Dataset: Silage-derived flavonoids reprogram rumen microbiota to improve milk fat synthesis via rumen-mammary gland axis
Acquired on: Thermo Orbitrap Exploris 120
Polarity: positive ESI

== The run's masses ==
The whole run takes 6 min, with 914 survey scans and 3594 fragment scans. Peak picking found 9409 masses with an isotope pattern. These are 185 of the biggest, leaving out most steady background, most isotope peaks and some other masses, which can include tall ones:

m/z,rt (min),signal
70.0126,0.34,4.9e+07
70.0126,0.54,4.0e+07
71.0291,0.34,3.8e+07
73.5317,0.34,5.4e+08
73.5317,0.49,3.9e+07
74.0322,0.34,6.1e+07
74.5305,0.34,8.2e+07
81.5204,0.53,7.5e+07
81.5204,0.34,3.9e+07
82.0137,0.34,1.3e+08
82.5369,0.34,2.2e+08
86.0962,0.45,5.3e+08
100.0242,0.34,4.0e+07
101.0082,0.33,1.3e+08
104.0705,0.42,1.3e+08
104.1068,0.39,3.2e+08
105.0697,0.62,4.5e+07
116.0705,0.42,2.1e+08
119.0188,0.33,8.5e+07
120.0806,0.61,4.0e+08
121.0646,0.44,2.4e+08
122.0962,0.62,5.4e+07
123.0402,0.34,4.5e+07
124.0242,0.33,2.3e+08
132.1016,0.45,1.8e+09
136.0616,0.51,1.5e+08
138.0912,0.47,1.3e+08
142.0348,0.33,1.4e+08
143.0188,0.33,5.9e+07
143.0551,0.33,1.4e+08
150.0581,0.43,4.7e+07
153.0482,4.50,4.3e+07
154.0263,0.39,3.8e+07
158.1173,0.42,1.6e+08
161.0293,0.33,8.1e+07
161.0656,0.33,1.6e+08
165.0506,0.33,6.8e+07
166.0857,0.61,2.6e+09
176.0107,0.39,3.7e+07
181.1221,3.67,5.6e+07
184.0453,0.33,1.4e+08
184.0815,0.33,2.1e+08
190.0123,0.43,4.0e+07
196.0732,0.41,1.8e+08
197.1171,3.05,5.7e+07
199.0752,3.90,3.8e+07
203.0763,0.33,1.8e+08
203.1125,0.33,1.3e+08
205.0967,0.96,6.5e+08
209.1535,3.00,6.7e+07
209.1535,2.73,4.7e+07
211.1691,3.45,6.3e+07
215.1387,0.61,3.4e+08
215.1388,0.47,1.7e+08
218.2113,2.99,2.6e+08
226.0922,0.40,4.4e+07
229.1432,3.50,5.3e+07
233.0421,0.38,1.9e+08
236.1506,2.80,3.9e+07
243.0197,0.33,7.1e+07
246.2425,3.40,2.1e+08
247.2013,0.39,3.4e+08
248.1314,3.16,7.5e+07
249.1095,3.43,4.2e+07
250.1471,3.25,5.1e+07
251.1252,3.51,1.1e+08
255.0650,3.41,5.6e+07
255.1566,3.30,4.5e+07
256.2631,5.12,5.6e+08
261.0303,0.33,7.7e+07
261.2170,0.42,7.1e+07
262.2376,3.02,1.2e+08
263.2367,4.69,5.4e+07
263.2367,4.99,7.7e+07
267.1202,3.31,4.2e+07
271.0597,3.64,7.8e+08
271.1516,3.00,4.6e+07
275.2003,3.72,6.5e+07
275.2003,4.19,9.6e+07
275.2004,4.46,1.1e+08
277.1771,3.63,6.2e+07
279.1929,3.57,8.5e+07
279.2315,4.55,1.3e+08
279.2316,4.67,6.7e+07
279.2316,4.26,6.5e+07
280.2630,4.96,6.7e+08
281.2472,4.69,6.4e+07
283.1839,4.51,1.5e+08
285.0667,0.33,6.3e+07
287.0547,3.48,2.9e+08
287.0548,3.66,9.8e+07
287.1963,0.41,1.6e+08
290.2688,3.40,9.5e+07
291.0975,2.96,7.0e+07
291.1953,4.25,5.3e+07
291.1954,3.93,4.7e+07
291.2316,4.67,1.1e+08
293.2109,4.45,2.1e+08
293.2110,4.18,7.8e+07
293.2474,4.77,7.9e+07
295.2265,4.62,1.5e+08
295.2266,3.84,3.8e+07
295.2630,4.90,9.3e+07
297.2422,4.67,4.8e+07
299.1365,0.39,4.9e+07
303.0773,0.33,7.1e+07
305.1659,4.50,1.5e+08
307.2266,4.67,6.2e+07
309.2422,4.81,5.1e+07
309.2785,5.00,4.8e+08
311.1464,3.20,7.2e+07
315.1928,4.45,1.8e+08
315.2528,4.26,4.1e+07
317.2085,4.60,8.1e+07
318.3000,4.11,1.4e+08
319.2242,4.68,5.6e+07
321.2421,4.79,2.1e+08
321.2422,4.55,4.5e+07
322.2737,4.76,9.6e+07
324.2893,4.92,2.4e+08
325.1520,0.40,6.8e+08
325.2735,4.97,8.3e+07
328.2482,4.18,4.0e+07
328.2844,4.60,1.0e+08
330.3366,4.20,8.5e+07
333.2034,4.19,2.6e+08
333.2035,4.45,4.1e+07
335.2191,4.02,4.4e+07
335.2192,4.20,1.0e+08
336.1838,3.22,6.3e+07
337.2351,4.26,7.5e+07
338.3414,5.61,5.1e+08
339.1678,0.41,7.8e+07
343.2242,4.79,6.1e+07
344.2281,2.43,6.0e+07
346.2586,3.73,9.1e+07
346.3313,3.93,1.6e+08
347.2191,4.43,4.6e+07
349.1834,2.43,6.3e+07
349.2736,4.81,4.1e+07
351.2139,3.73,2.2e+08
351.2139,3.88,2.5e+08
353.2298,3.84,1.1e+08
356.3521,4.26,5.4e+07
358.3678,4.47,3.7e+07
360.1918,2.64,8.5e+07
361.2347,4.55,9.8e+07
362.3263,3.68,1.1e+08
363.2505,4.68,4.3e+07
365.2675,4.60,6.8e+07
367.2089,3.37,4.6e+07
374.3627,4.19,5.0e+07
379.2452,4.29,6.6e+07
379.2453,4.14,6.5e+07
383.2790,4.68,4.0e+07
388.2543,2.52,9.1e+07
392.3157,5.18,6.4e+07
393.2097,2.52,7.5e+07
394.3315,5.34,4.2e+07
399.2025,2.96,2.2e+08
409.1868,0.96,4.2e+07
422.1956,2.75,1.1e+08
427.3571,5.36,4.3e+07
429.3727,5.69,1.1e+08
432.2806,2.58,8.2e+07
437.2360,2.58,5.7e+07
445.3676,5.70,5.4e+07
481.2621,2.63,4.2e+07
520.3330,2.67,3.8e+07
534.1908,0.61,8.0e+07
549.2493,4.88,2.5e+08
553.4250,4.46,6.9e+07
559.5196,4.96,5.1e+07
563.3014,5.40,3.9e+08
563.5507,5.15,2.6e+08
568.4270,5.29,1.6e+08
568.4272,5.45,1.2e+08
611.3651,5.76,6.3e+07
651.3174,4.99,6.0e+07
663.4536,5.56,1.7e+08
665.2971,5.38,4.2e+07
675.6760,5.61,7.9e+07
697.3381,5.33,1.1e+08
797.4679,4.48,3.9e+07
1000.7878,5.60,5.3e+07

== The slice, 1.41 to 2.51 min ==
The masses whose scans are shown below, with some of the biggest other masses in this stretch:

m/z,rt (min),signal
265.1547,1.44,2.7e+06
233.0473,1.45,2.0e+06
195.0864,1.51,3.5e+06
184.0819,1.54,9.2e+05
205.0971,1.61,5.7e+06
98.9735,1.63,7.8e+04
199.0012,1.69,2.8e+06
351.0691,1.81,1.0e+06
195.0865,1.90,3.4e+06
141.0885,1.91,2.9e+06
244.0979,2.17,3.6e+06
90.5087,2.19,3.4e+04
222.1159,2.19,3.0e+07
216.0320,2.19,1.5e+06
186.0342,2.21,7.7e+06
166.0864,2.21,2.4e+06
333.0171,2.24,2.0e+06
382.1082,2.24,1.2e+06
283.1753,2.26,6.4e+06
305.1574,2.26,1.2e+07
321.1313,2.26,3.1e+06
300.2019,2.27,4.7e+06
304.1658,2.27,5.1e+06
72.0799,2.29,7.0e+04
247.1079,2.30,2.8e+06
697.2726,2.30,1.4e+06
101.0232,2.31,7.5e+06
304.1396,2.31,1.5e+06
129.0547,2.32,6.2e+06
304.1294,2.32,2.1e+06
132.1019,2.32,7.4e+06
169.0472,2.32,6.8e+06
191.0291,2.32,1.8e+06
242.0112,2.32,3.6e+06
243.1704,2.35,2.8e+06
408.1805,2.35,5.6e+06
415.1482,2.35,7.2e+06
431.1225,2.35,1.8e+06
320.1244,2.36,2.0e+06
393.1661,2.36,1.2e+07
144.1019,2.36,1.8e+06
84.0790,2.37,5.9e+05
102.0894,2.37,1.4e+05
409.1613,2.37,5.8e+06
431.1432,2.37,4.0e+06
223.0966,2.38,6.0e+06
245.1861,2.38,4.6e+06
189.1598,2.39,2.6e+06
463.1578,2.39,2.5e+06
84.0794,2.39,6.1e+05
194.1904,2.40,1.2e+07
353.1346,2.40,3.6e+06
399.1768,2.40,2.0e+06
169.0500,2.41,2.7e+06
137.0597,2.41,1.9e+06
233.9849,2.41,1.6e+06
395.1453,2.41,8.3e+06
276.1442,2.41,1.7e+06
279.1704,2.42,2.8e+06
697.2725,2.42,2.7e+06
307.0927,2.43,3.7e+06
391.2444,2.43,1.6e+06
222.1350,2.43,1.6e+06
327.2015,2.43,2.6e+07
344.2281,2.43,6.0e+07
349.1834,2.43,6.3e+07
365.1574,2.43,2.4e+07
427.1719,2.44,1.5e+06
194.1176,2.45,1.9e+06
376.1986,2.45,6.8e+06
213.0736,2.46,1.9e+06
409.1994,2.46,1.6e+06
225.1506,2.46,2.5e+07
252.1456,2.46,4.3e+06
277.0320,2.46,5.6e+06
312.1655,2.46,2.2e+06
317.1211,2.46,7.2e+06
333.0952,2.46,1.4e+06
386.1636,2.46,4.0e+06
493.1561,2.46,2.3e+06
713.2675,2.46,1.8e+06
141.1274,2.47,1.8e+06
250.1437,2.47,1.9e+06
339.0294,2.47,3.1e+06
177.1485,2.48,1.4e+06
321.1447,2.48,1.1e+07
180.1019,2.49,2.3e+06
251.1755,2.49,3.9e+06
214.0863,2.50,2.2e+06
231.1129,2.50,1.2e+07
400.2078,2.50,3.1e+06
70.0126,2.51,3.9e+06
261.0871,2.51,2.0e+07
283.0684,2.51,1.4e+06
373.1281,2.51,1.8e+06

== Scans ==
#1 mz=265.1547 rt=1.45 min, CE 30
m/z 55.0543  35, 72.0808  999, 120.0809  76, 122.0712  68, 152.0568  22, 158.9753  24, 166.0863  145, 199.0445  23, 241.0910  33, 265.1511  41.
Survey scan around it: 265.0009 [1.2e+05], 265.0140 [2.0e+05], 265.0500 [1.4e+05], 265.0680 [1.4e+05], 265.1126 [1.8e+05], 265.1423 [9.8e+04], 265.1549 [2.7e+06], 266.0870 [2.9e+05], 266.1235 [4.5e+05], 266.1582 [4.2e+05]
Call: Likely Valylphenylalanine, CC(C)C(N)C(=O)NC(Cc1ccccc1)C(=O)O or a close isomer (C14H20N2O3, [M+H]+). Class: Carboxylic acids and derivatives.
Peaks: 72.0808 C4H10N+ | 120.0809 C8H10N+ | 166.0863 C9H12NO2+ (C5H9NO lost)

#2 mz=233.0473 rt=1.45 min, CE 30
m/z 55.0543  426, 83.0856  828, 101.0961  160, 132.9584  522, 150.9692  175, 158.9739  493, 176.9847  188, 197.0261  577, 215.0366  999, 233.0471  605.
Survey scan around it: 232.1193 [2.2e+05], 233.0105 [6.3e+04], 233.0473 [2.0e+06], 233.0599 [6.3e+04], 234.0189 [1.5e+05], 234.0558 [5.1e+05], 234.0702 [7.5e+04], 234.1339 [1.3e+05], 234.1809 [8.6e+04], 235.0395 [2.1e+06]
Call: Neutral losses: H2O to 215.0366, 2 H2O to 197.0261, C4H8 to 176.9847. By mass alone: 83.0856 C6H11+, 55.0543 C4H7+.

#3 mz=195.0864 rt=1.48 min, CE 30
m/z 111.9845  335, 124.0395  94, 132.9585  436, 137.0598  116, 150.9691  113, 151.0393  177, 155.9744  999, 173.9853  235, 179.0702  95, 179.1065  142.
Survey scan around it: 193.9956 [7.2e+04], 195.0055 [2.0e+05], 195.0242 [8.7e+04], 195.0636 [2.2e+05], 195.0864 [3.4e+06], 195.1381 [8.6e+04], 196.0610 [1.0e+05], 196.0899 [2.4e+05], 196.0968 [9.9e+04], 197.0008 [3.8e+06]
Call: Tentative composition C7H15O6+. A better scan would help confirm this. Some main peaks are unassigned, so the spectrum may be mixed.

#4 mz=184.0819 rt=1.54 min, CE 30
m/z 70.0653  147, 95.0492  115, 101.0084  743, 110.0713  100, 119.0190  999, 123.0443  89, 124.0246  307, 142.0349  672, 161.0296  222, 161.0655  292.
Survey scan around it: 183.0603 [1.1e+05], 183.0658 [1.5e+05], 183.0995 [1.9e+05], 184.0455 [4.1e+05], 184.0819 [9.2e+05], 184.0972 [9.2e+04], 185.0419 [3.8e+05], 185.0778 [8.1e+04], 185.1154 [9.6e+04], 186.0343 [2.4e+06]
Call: Neutral losses: C3H6 to 142.0349. By mass alone: 110.0713 C5H8N3+.

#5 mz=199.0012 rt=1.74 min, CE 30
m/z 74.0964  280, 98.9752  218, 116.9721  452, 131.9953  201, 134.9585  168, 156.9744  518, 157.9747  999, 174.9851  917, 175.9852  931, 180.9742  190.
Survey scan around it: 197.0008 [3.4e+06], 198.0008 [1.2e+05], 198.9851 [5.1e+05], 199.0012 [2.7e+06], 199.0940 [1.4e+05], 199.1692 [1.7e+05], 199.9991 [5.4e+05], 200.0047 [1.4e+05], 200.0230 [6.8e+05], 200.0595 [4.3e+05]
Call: Reads as inorganic or metal-containing ion.

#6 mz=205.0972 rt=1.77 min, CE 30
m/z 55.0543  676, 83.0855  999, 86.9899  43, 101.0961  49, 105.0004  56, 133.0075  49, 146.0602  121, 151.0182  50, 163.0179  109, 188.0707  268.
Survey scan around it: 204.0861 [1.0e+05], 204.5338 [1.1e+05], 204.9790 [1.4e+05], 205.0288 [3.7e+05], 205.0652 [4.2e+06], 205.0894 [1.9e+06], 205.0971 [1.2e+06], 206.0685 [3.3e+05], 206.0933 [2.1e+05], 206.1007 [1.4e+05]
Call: Ion formula C11H13N2O2+; adduct and structure open. The spectrum may be mixed.

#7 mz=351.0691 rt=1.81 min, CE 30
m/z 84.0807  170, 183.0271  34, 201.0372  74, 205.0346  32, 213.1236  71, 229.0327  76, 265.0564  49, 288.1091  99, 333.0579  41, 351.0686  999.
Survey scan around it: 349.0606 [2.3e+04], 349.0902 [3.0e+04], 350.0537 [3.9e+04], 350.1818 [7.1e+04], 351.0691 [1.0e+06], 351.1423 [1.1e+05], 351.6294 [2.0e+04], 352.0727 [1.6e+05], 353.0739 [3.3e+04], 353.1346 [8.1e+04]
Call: Neutral losses: H2O to 333.0579. By mass alone: 84.0807 C5H10N+. Commonly read as 84.0807 (lysine or pipecolate immonium), though other structures fit.

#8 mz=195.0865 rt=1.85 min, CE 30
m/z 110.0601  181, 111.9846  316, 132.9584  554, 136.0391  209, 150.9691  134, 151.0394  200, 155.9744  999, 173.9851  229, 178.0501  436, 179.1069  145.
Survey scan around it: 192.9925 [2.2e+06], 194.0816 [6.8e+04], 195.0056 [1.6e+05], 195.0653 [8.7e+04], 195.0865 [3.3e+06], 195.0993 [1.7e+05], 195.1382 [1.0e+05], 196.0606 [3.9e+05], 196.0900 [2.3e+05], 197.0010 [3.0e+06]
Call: By mass alone: 110.0601 C6H8NO+.

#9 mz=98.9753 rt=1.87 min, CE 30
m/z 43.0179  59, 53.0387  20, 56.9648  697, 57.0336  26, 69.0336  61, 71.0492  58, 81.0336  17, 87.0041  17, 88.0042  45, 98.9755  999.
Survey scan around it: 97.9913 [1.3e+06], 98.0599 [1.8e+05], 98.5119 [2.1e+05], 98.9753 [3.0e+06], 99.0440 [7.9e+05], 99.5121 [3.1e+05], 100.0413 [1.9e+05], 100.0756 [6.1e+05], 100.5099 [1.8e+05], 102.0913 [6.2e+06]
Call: Neutral losses: C2H2O to 56.9648.

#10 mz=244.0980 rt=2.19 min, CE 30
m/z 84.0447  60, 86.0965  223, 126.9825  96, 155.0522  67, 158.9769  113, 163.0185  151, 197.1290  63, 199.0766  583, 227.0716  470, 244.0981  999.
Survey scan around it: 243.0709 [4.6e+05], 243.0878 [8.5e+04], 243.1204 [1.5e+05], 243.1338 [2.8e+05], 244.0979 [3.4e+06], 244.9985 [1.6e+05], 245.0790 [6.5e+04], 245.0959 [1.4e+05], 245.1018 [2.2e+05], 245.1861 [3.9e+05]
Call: C9H19NNaO3S+; most likely C9H19NO3S as [M+Na]+. No structure assigned.
Peaks: 84.0447 C4H6NO+ | 86.0965 C5H12N+ | 126.9825 C3H4NaO2S+ | 155.0522 C8H11OS+ | 199.0766 C8H16NaO2S+ (CH3NO lost) | 227.0716 C9H16NaO3S+ (NH3 lost) | 244.0981 precursor
Chance of each structure for C9H19NO3S [M+Na]+: 3-sulfanylhexan-1-ol-cysteine, CCCC(CCO)SCC(N)C(=O)O: 14% | none of these: 86%

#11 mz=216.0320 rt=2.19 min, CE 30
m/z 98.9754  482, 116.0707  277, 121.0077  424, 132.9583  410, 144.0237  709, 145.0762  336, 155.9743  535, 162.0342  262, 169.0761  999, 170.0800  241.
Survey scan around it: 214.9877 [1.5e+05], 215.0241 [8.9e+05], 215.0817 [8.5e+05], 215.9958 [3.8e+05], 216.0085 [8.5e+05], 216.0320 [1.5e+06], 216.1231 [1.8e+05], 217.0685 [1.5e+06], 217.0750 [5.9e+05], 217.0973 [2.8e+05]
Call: No annotation. The spectrum may be mixed.

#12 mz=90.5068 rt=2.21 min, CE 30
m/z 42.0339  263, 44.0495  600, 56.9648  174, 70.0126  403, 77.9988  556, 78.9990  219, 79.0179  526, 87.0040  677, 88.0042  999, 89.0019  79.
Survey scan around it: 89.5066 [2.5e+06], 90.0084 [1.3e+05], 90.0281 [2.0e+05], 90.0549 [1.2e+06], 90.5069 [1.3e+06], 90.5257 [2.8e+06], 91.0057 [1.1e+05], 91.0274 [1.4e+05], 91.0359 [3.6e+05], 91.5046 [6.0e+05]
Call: Unknown. The spectrum may be mixed.

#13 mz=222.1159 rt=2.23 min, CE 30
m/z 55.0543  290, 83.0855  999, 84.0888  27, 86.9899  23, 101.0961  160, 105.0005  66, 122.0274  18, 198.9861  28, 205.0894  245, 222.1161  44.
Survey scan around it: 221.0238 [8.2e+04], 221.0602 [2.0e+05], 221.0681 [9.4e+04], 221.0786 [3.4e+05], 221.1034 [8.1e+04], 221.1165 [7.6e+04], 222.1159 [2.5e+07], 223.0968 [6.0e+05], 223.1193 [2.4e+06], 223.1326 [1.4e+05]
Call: Appears at about the same time as scan 10, and the two masses fit one molecule, C9H19NO3S, as [M+Na]+ there and [M+H]+ here. That would make the ion C9H20NO3S+.
Peaks: 55.0543 C4H7+ | 83.0855 C6H11+ | 101.0961 C6H13O+ | 105.0005 C3H5O2S+ | 205.0894 C9H17O3S+ (NH3 lost) | 222.1161 precursor

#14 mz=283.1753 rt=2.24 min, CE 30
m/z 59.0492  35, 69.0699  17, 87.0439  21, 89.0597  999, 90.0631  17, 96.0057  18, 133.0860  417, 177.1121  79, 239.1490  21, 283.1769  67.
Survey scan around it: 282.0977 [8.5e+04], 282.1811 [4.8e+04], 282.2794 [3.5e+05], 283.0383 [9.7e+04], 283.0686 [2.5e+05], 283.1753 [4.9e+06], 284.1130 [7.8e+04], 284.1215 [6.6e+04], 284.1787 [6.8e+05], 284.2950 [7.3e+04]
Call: Putatively Hexaethylene glycol (C12H26O7, [M+H]+): OCCOCCOCCOCCOCCOCCO.
Peaks: 87.0439 C4H7O2+ | 89.0597 C4H9O2+ (piece *CCOCCO) | 133.0860 C6H13O3+ (piece *CCOCCOCCO) | 177.1121 C8H17O4+ (piece *CCOCCOCCOCCO) | 239.1490 C10H23O6+ (C2H4O lost) | 283.1769 precursor

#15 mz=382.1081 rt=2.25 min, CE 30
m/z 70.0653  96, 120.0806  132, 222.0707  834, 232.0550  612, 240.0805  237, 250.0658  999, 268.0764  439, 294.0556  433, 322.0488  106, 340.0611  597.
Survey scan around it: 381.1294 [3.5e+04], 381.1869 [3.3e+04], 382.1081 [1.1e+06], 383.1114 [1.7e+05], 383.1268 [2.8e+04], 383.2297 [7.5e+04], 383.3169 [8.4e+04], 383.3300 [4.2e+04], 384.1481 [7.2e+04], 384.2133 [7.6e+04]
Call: Ranked ion formulas (unconfirmed): C21H17FNO5+ 0.29. Neutral losses: C3H6 to 340.0611, C5H8O4 to 250.0658. By mass alone: 120.0806 C8H10N+, 70.0653 C4H8N+.

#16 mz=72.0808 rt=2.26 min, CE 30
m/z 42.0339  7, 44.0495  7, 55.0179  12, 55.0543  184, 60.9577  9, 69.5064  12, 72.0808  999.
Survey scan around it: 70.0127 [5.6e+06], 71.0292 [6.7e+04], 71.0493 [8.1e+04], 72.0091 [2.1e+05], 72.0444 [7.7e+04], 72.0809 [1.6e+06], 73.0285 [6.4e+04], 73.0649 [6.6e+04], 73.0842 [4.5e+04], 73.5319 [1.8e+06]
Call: Ion formula C4H10N+; adduct and structure open.
Peaks: 55.0543 C4H7+ (NH3 lost) | 72.0808 precursor

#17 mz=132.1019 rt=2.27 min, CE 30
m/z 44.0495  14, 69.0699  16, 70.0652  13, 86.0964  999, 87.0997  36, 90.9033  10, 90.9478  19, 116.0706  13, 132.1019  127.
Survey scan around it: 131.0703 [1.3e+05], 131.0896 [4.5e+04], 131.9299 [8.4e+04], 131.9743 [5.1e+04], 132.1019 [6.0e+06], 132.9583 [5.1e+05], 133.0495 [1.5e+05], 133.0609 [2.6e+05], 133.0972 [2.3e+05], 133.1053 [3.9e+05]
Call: Ion formula C6H14NO2+; adduct and structure open. Class: Carboxylic acids and derivatives.
Peaks: 86.0964 C5H12N+ (CH2O2 lost) | 132.1019 precursor

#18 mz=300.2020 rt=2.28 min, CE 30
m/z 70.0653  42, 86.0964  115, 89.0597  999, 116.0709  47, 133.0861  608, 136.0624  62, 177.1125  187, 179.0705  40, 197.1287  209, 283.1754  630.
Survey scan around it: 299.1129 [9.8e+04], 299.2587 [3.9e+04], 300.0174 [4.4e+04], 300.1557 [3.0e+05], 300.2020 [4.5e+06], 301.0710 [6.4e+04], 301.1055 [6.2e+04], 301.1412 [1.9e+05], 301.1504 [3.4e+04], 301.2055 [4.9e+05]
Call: Elutes with scan 14, and the two masses fit one molecule, C12H26O7, as [M+H]+ there and [M+NH4]+ here. Likely Hexaethylene glycol, OCCOCCOCCOCCOCCOCCO (C12H26O7, [M+NH4]+).
Peaks: 89.0597 C4H9O2+ (piece *CCOCCO) | 133.0861 C6H13O3+ (piece *CCOCCOCCO) | 283.1754 C12H27O7+ (NH3 lost)
Chance of each structure for C12H26O7 [M+NH4]+: Hexaethylene glycol, OCCOCCOCCOCCOCCOCCO: 83% | none of these: 17%

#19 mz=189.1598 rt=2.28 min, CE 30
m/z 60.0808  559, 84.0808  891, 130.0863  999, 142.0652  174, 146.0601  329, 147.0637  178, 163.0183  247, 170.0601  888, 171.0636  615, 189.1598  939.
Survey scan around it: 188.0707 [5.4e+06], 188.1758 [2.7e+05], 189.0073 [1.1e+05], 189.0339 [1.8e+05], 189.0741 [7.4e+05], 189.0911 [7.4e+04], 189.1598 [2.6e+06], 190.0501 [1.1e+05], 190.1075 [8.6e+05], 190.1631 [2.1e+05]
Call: Ion formula C9H21N2O2+; adduct and structure open. Class: Carboxylic acids and derivatives.
Peaks: 60.0808 C3H10N+ | 84.0808 C5H10N+ | 130.0863 C6H12NO2+ (C3H9N lost) | 189.1598 precursor

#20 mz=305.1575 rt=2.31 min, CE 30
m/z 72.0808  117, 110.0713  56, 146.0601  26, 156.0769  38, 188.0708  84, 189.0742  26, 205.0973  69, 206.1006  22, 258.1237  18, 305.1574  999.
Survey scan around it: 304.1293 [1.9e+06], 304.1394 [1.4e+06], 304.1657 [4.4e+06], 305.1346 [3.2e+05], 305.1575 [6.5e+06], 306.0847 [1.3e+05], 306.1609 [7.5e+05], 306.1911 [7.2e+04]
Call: Appears at about the same time as scan 14, and the two masses fit one molecule, C12H26O7, as [M+H]+ there and [M+Na]+ here. The ion is then C12H26NaO7+.

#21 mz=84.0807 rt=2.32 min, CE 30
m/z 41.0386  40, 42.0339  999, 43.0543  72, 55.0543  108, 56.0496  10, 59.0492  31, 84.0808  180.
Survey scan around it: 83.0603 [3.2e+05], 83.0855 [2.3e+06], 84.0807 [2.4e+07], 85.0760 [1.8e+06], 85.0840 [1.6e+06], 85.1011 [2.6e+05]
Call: Ion formula C5H10N+; adduct and structure open. Class: Organonitrogen compounds.
Peaks: 42.0339 C2H4N+ (C3H6 lost) | 43.0543 C3H7+ (C2H3N lost) | 55.0543 C4H7+ (CH3N lost) | 84.0808 precursor

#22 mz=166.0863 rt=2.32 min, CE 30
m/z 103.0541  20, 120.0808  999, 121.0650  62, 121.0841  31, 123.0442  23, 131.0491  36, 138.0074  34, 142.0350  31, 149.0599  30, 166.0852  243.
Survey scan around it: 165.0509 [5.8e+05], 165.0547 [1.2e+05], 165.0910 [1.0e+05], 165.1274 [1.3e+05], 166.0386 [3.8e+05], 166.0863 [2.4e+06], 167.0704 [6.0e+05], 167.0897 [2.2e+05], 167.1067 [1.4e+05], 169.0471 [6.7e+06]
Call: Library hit: Phenylalanine; C9H11NO2; [M+H]+; NC(Cc1ccccc1)C(=O)O.
Peaks: 103.0541 C8H7+ (CH5NO2 lost) | 120.0808 C8H10N+ (CH2O2 lost) | 131.0491 C9H7O+ (H2O + NH3 lost) | 149.0599 C9H9O2+ (NH3 lost) | 166.0852 precursor

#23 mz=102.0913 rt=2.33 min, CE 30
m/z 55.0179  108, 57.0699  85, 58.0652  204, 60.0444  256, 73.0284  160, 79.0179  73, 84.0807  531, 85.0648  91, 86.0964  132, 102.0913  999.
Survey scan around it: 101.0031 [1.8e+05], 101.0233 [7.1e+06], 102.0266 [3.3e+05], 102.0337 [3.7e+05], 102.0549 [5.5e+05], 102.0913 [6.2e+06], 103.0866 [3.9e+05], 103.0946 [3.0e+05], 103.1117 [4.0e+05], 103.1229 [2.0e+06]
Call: Ion formula C5H12NO+; adduct and structure open.
Peaks: 55.0179 C3H3O+ | 57.0699 C4H9+ (CH3NO lost) | 58.0652 C3H8N+ (C2H4O lost) | 60.0444 C2H6NO+ (C3H6 lost) | 84.0807 C5H10N+ (H2O lost) | 85.0648 C5H9O+ (NH3 lost) | 102.0913 precursor

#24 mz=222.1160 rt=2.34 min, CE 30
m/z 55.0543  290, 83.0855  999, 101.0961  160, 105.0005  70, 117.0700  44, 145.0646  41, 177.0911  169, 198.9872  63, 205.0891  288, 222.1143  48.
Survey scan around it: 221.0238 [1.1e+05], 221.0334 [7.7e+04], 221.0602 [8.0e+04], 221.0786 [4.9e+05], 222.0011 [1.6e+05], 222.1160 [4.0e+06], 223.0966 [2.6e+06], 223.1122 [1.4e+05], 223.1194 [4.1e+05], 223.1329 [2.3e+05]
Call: Appears at about the same time as scan 10, and together they fit one molecule, C9H19NO3S, as [M+Na]+ there and [M+H]+ here. The ion is then C9H20NO3S+.
Peaks: 55.0543 C4H7+ | 83.0855 C6H11+ | 101.0961 C6H13O+ | 105.0005 C3H5O2S+ | 117.0700 C9H9+ | 205.0891 C9H17O3S+ (NH3 lost) | 222.1143 precursor

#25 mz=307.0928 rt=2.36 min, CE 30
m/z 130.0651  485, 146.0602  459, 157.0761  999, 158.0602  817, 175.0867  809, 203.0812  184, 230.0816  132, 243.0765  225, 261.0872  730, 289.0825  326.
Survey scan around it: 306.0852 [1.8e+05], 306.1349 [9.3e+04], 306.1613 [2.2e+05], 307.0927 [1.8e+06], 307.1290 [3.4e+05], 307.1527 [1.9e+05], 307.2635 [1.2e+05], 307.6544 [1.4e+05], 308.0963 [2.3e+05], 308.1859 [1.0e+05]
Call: C14H15N2O6+; most likely C14H14N2O6 as [M+H]+. No structure assigned.
Peaks: 130.0651 C9H8N+ | 146.0602 C9H8NO+ | 157.0761 C10H9N2+ | 158.0602 C10H8NO+ | 175.0867 C10H11N2O+ | 203.0812 C11H11N2O2+ | 230.0816 C13H12NO3+ (CH3NO3 lost) | 243.0765 C13H11N2O3+ (CH2O2 + H2O lost) | 261.0872 C13H13N2O4+ (CH2O2 lost) | 289.0825 C14H13N2O5+ (H2O lost)

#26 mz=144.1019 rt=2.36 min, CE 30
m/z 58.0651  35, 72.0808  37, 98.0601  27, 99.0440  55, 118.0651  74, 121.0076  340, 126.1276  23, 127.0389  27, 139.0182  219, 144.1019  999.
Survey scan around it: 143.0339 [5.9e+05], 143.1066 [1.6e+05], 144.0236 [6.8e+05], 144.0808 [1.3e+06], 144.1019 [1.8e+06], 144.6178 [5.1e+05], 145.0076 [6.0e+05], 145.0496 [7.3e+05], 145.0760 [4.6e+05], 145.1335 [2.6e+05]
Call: Ion formula C7H14NO2+; adduct and structure open. The spectrum may be mixed.

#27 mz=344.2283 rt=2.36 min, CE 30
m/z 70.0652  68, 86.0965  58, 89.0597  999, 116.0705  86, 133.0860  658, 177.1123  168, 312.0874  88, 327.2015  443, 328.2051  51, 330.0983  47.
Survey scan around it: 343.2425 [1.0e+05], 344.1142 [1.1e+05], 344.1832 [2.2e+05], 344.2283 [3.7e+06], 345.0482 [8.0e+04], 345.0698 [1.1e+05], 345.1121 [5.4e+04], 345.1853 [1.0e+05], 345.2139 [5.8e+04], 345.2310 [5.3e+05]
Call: Best structure, with high confidence: heptaethylene glycol, OCCOCCOCCOCCOCCOCCOCCO (C14H30O8, [M+NH4]+).
Peaks: 89.0597 C4H9O2+ (piece *CCOCCO) | 133.0860 C6H13O3+ (piece *CCOCCOCCO) | 177.1123 C8H17O4+ (piece *CCOCCOCCOCCO) | 327.2015 C14H31O8+ (NH3 lost)
Chance of each structure for C14H30O8 [M+NH4]+: heptaethylene glycol, OCCOCCOCCOCCOCCOCCOCCO: 94% | none of these: 6%

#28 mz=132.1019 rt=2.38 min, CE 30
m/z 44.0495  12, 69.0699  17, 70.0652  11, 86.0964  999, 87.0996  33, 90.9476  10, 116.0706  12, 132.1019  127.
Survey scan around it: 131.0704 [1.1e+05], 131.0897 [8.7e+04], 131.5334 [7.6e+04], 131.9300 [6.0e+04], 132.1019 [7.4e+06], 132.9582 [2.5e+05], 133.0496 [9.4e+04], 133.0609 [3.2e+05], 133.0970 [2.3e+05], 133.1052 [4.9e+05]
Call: Ion formula C6H14NO2+; adduct and structure open. Class: Carboxylic acids and derivatives.
Peaks: 86.0964 C5H12N+ (CH2O2 lost) | 132.1019 precursor

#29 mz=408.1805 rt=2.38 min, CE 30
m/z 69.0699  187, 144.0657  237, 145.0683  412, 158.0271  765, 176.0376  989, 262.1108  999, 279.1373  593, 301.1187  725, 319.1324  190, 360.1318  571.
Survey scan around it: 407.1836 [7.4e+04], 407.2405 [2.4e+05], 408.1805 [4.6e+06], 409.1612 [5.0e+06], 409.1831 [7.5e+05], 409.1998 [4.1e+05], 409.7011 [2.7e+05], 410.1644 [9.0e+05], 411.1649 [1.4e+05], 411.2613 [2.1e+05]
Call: Tentative composition C16H30N3O7S+.
Peaks: 69.0699 C5H9+ | 144.0657 C6H10NO3+ | 145.0683 C7H13OS+ | 158.0271 C6H8NO2S+ | 176.0376 C6H10NO3S+ | 262.1108 C11H20NO4S+ | 279.1373 C11H23N2O4S+ | 319.1324 C13H23N2O5S+ (C3H7NO2 lost)

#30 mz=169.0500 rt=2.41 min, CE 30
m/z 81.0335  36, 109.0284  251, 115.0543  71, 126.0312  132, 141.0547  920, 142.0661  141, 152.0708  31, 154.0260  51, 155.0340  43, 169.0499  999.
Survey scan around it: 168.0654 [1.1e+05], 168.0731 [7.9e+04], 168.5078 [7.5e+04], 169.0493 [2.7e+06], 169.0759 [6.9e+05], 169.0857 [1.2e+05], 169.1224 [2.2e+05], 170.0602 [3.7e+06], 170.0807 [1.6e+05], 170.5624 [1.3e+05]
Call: C8H9O4+; most likely C8H8O4 as [M+H]+. No structure assigned.
Peaks: 109.0284 C6H5O2+ (C2H4O2 lost) | 126.0312 C6H6O3+• | 141.0547 C7H9O3+ (CO lost) | 155.0340 C7H7O4+ (CH2 lost) | 169.0499 precursor

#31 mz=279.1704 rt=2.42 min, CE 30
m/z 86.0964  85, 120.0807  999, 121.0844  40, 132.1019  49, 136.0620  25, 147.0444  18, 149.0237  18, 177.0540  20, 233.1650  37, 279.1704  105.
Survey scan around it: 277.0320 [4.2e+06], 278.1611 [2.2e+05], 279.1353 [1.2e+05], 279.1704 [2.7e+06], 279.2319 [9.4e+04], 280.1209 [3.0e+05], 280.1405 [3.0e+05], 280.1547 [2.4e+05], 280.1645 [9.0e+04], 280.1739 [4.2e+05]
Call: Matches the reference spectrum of H-Phe-Leu-OH. Formula C15H22N2O3, ion [M+H]+, structure CC(C)CC(NC(=O)C(N)Cc1ccccc1)C(=O)O. The isomer Phenylalanylisoleucine (CCC(C)C(NC(=O)C(N)Cc1ccccc1)C(=O)O) fits about as well.
Peaks: 86.0964 C5H12N+ | 120.0807 C8H10N+ | 132.1019 C6H14NO2+ | 233.1650 C14H21N2O+ (CH2O2 lost) | 279.1704 precursor

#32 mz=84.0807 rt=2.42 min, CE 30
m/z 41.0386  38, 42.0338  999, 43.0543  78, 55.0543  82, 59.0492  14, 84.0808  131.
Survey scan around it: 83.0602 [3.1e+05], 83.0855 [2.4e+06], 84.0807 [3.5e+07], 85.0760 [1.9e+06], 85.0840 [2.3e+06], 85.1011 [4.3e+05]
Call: Ion formula C5H10N+; adduct and structure open. Class: Organonitrogen compounds. Possibly formed in the source.
Peaks: 42.0338 C2H4N+ (C3H6 lost) | 43.0543 C3H7+ (C2H3N lost) | 55.0543 C4H7+ (CH3N lost) | 84.0808 precursor

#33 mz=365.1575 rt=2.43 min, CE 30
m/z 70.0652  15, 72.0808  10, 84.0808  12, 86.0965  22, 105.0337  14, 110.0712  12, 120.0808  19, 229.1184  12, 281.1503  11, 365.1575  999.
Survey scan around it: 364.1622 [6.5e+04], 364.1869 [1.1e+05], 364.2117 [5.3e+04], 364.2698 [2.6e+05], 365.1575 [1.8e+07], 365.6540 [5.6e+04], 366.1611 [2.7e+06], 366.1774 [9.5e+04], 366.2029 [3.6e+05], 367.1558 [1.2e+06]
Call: Appears at about the same time as scan 27, and the two masses fit one molecule, C14H30O8, as [M+NH4]+ there and [M+K]+ here. Going by this scan only: Ranked ion formulas (unconfirmed): C15H21N6O5+ 0.20. By mass alone: 120.0808 C8H10N+, 110.0712 C5H8N3+, 86.0965 C5H12N+, 84.0808 C5H10N+, 72.0808 C4H10N+, 70.0652 C4H8N+. Commonly read as 120.0808 (phenylalanine immonium), 110.0712 (histidine immonium), 86.0965 (leucine or isoleucine immonium), though other structures fit.

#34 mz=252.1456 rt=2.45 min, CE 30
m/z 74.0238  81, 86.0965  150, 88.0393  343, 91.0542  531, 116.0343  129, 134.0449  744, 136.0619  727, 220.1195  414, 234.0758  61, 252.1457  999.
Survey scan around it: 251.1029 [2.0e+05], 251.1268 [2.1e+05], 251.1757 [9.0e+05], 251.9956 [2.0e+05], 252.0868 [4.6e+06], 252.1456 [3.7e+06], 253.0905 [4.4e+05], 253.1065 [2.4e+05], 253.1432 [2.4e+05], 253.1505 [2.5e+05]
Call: Neutral losses: CH4O to 220.1195. By mass alone: 136.0619 C5H6N5+, 91.0542 C7H7+, 88.0393 C3H6NO2+, 86.0965 C5H12N+, 74.0238 C2H4NO2+. Commonly read as 136.0619 (protonated adenine), 91.0542 (benzyl or tropylium), 86.0965 (leucine or isoleucine immonium), though other structures fit. The spectrum may be mixed.

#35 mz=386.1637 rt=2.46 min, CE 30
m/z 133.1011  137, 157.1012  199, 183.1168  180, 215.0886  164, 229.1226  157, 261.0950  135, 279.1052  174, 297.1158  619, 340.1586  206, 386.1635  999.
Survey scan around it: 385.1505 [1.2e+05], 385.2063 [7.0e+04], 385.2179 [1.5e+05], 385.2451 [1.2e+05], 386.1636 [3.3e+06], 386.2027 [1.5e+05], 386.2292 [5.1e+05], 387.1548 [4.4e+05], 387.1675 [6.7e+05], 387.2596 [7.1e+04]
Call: C18H28NO6S+; most likely C18H27NO6S as [M+H]+. No structure assigned.
Peaks: 133.1011 C10H13+ | 157.1012 C12H13+ | 183.1168 C14H15+ | 229.1226 C15H17O2+ | 261.0950 C15H17O2S+ | 279.1052 C15H19O3S+ | 297.1158 C15H21O4S+ (C3H7NO2 lost) | 340.1586 C17H26NO4S+ (CH2O2 lost) | 386.1635 precursor

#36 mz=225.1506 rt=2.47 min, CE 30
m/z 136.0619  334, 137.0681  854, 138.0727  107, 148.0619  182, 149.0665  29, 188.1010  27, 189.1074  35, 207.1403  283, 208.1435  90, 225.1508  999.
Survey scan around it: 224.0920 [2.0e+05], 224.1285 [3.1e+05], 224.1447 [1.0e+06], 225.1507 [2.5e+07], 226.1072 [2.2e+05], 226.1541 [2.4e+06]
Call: Neutral losses: H2O to 207.1403.

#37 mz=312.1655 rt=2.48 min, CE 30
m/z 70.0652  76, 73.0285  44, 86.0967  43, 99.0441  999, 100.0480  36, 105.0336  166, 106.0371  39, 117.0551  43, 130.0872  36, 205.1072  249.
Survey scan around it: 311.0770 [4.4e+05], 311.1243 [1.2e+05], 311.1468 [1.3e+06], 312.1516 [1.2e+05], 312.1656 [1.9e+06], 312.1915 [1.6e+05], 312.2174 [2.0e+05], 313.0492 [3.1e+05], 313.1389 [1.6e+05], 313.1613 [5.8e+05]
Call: Ranked ion formulas (unconfirmed): C12H26NO8+ 0.58. If C12H26NO8+: fragments: 205.1072 C9H17O5+, 117.0551 C5H9O3+, 105.0336 C7H5O+, 99.0441 C5H7O2+, 73.0285 C3H5O2+.

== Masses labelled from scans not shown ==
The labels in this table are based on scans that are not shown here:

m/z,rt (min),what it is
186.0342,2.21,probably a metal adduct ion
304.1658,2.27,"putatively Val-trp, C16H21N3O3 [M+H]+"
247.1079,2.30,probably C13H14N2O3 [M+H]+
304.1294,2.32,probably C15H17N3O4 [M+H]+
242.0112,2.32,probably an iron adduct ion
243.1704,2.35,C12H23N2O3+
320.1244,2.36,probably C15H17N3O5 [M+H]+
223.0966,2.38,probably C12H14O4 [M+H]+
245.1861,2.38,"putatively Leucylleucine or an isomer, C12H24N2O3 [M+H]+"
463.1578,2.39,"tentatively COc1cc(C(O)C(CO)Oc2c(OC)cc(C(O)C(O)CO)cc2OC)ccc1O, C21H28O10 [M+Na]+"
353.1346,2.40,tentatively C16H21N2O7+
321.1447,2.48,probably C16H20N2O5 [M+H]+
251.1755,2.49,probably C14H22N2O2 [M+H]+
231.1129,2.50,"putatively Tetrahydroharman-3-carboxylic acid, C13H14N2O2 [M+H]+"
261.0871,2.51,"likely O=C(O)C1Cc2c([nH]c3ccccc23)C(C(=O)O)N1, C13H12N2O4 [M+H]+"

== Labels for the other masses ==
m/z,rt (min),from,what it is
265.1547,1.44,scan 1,"likely Valylphenylalanine or an isomer, C14H20N2O3 [M+H]+"
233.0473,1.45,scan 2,unassigned
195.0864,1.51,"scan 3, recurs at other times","tentatively C7H15O6+ (the spectrum may be mixed) (perhaps background, or a peak's tail)"
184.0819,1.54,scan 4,unassigned
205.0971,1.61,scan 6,probably C11H13N2O2+ (the spectrum may be mixed)
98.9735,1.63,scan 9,unassigned
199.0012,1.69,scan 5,probably an inorganic or metal-containing ion
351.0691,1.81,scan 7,unassigned
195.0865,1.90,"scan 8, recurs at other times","unassigned (perhaps background, or a peak's tail)"
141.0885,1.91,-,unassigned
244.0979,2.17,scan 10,probably C9H19NO3S [M+Na]+
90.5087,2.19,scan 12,unassigned
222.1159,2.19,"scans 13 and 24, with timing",probably [M+H]+ of the molecule that gives 244.0979 (C9H19NO3S)
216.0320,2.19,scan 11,unassigned
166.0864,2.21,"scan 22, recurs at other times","putatively Phenylalanine, C9H11NO2 [M+H]+ (perhaps background, or a peak's tail)"
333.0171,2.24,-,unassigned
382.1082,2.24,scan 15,unassigned
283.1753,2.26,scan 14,"putatively Hexaethylene glycol, C12H26O7 [M+H]+, usually a lab contaminant"
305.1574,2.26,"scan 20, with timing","probably [M+Na]+ of the molecule that gives 283.1753 (putatively Hexaethylene glycol), usually a lab contaminant"
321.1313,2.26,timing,"probably [M+K]+ of the molecule that gives 283.1753 (putatively Hexaethylene glycol), usually a lab contaminant"
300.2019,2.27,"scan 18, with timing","probably [M+NH4]+ of the molecule that gives 283.1753 (putatively Hexaethylene glycol), usually a lab contaminant"
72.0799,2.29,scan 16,C4H10N+
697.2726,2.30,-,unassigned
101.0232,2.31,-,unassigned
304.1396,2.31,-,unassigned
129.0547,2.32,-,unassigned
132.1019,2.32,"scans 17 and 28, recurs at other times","C6H14NO2+ (perhaps background, or a peak's tail)"
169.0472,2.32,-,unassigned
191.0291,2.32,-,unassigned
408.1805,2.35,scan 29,tentatively C16H30N3O7S+
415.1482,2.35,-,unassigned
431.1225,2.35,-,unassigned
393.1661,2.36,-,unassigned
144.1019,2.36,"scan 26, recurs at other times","probably C7H14NO2+ (the spectrum may be mixed) (perhaps background, or a peak's tail)"
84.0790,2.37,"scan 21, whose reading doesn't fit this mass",unassigned
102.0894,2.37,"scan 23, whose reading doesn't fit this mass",unassigned
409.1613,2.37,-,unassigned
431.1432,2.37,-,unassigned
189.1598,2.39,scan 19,C9H21N2O2+
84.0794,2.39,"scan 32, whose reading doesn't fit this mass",unassigned
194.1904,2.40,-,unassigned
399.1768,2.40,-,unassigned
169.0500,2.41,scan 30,probably C8H8O4 [M+H]+
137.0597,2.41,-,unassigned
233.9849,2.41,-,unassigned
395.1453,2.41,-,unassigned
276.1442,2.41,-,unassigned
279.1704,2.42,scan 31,"putatively H-Phe-Leu-OH or an isomer, C15H22N2O3 [M+H]+"
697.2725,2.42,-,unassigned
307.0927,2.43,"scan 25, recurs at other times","probably C14H14N2O6 [M+H]+ (perhaps background, or a peak's tail)"
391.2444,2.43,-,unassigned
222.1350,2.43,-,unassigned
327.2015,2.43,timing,"probably [M+H]+ of the molecule that gives 344.2281 (heptaethylene glycol), usually a lab contaminant"
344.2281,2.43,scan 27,"heptaethylene glycol, C14H30O8 [M+NH4]+, usually a lab contaminant"
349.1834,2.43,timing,"probably [M+Na]+ of the molecule that gives 344.2281 (heptaethylene glycol), usually a lab contaminant"
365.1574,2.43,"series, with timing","probably [M+K]+ of the molecule that gives 344.2281 (heptaethylene glycol), usually a lab contaminant"
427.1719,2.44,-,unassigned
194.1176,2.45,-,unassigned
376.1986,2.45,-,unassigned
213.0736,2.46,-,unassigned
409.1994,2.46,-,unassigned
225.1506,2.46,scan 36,unassigned
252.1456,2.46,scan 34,unassigned
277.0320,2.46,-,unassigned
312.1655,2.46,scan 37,unassigned
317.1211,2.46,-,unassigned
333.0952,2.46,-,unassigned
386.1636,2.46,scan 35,probably C18H27NO6S [M+H]+
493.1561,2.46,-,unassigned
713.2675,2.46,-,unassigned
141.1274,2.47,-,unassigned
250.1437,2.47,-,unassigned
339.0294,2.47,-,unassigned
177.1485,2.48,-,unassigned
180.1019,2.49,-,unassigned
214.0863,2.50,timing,probably [M+H-NH3]+ of the molecule that gives 231.1129 (putatively Tetrahydroharman-3-carboxylic acid)
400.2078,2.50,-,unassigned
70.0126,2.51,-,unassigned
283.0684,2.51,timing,probably [M+Na]+ of the molecule that gives 261.0871 (likely O=C(O)C1Cc2c([nH]c3ccccc23)C(C(=O)O)N1)
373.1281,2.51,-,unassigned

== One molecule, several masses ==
- At 2.17 min, 2 masses probably come from one molecule, C9H19NO3S: 244.0979 [M+Na]+ and 222.1159 [M+H]+.
- At 2.26 min, 4 masses probably come from one molecule, putatively Hexaethylene glycol (C12H26O7), usually a lab contaminant: 283.1753 [M+H]+, 305.1574 [M+Na]+, 300.2019 [M+NH4]+ and 321.1313 [M+K]+.
- At 2.43 min, 4 masses probably come from one molecule, heptaethylene glycol (C14H30O8), usually a lab contaminant: 344.2281 [M+NH4]+, 327.2015 [M+H]+, 349.1834 [M+Na]+ and 365.1574 [M+K]+.
- At 2.50 min, 2 masses probably come from one molecule, putatively Tetrahydroharman-3-carboxylic acid (C13H14N2O2): 231.1129 [M+H]+ and 214.0863 [M+H-NH3]+.
- At 2.51 min, 2 masses probably come from one molecule, likely O=C(O)C1Cc2c([nH]c3ccccc23)C(C(=O)O)N1 (C13H12N2O4): 261.0871 [M+H]+ and 283.0684 [M+Na]+.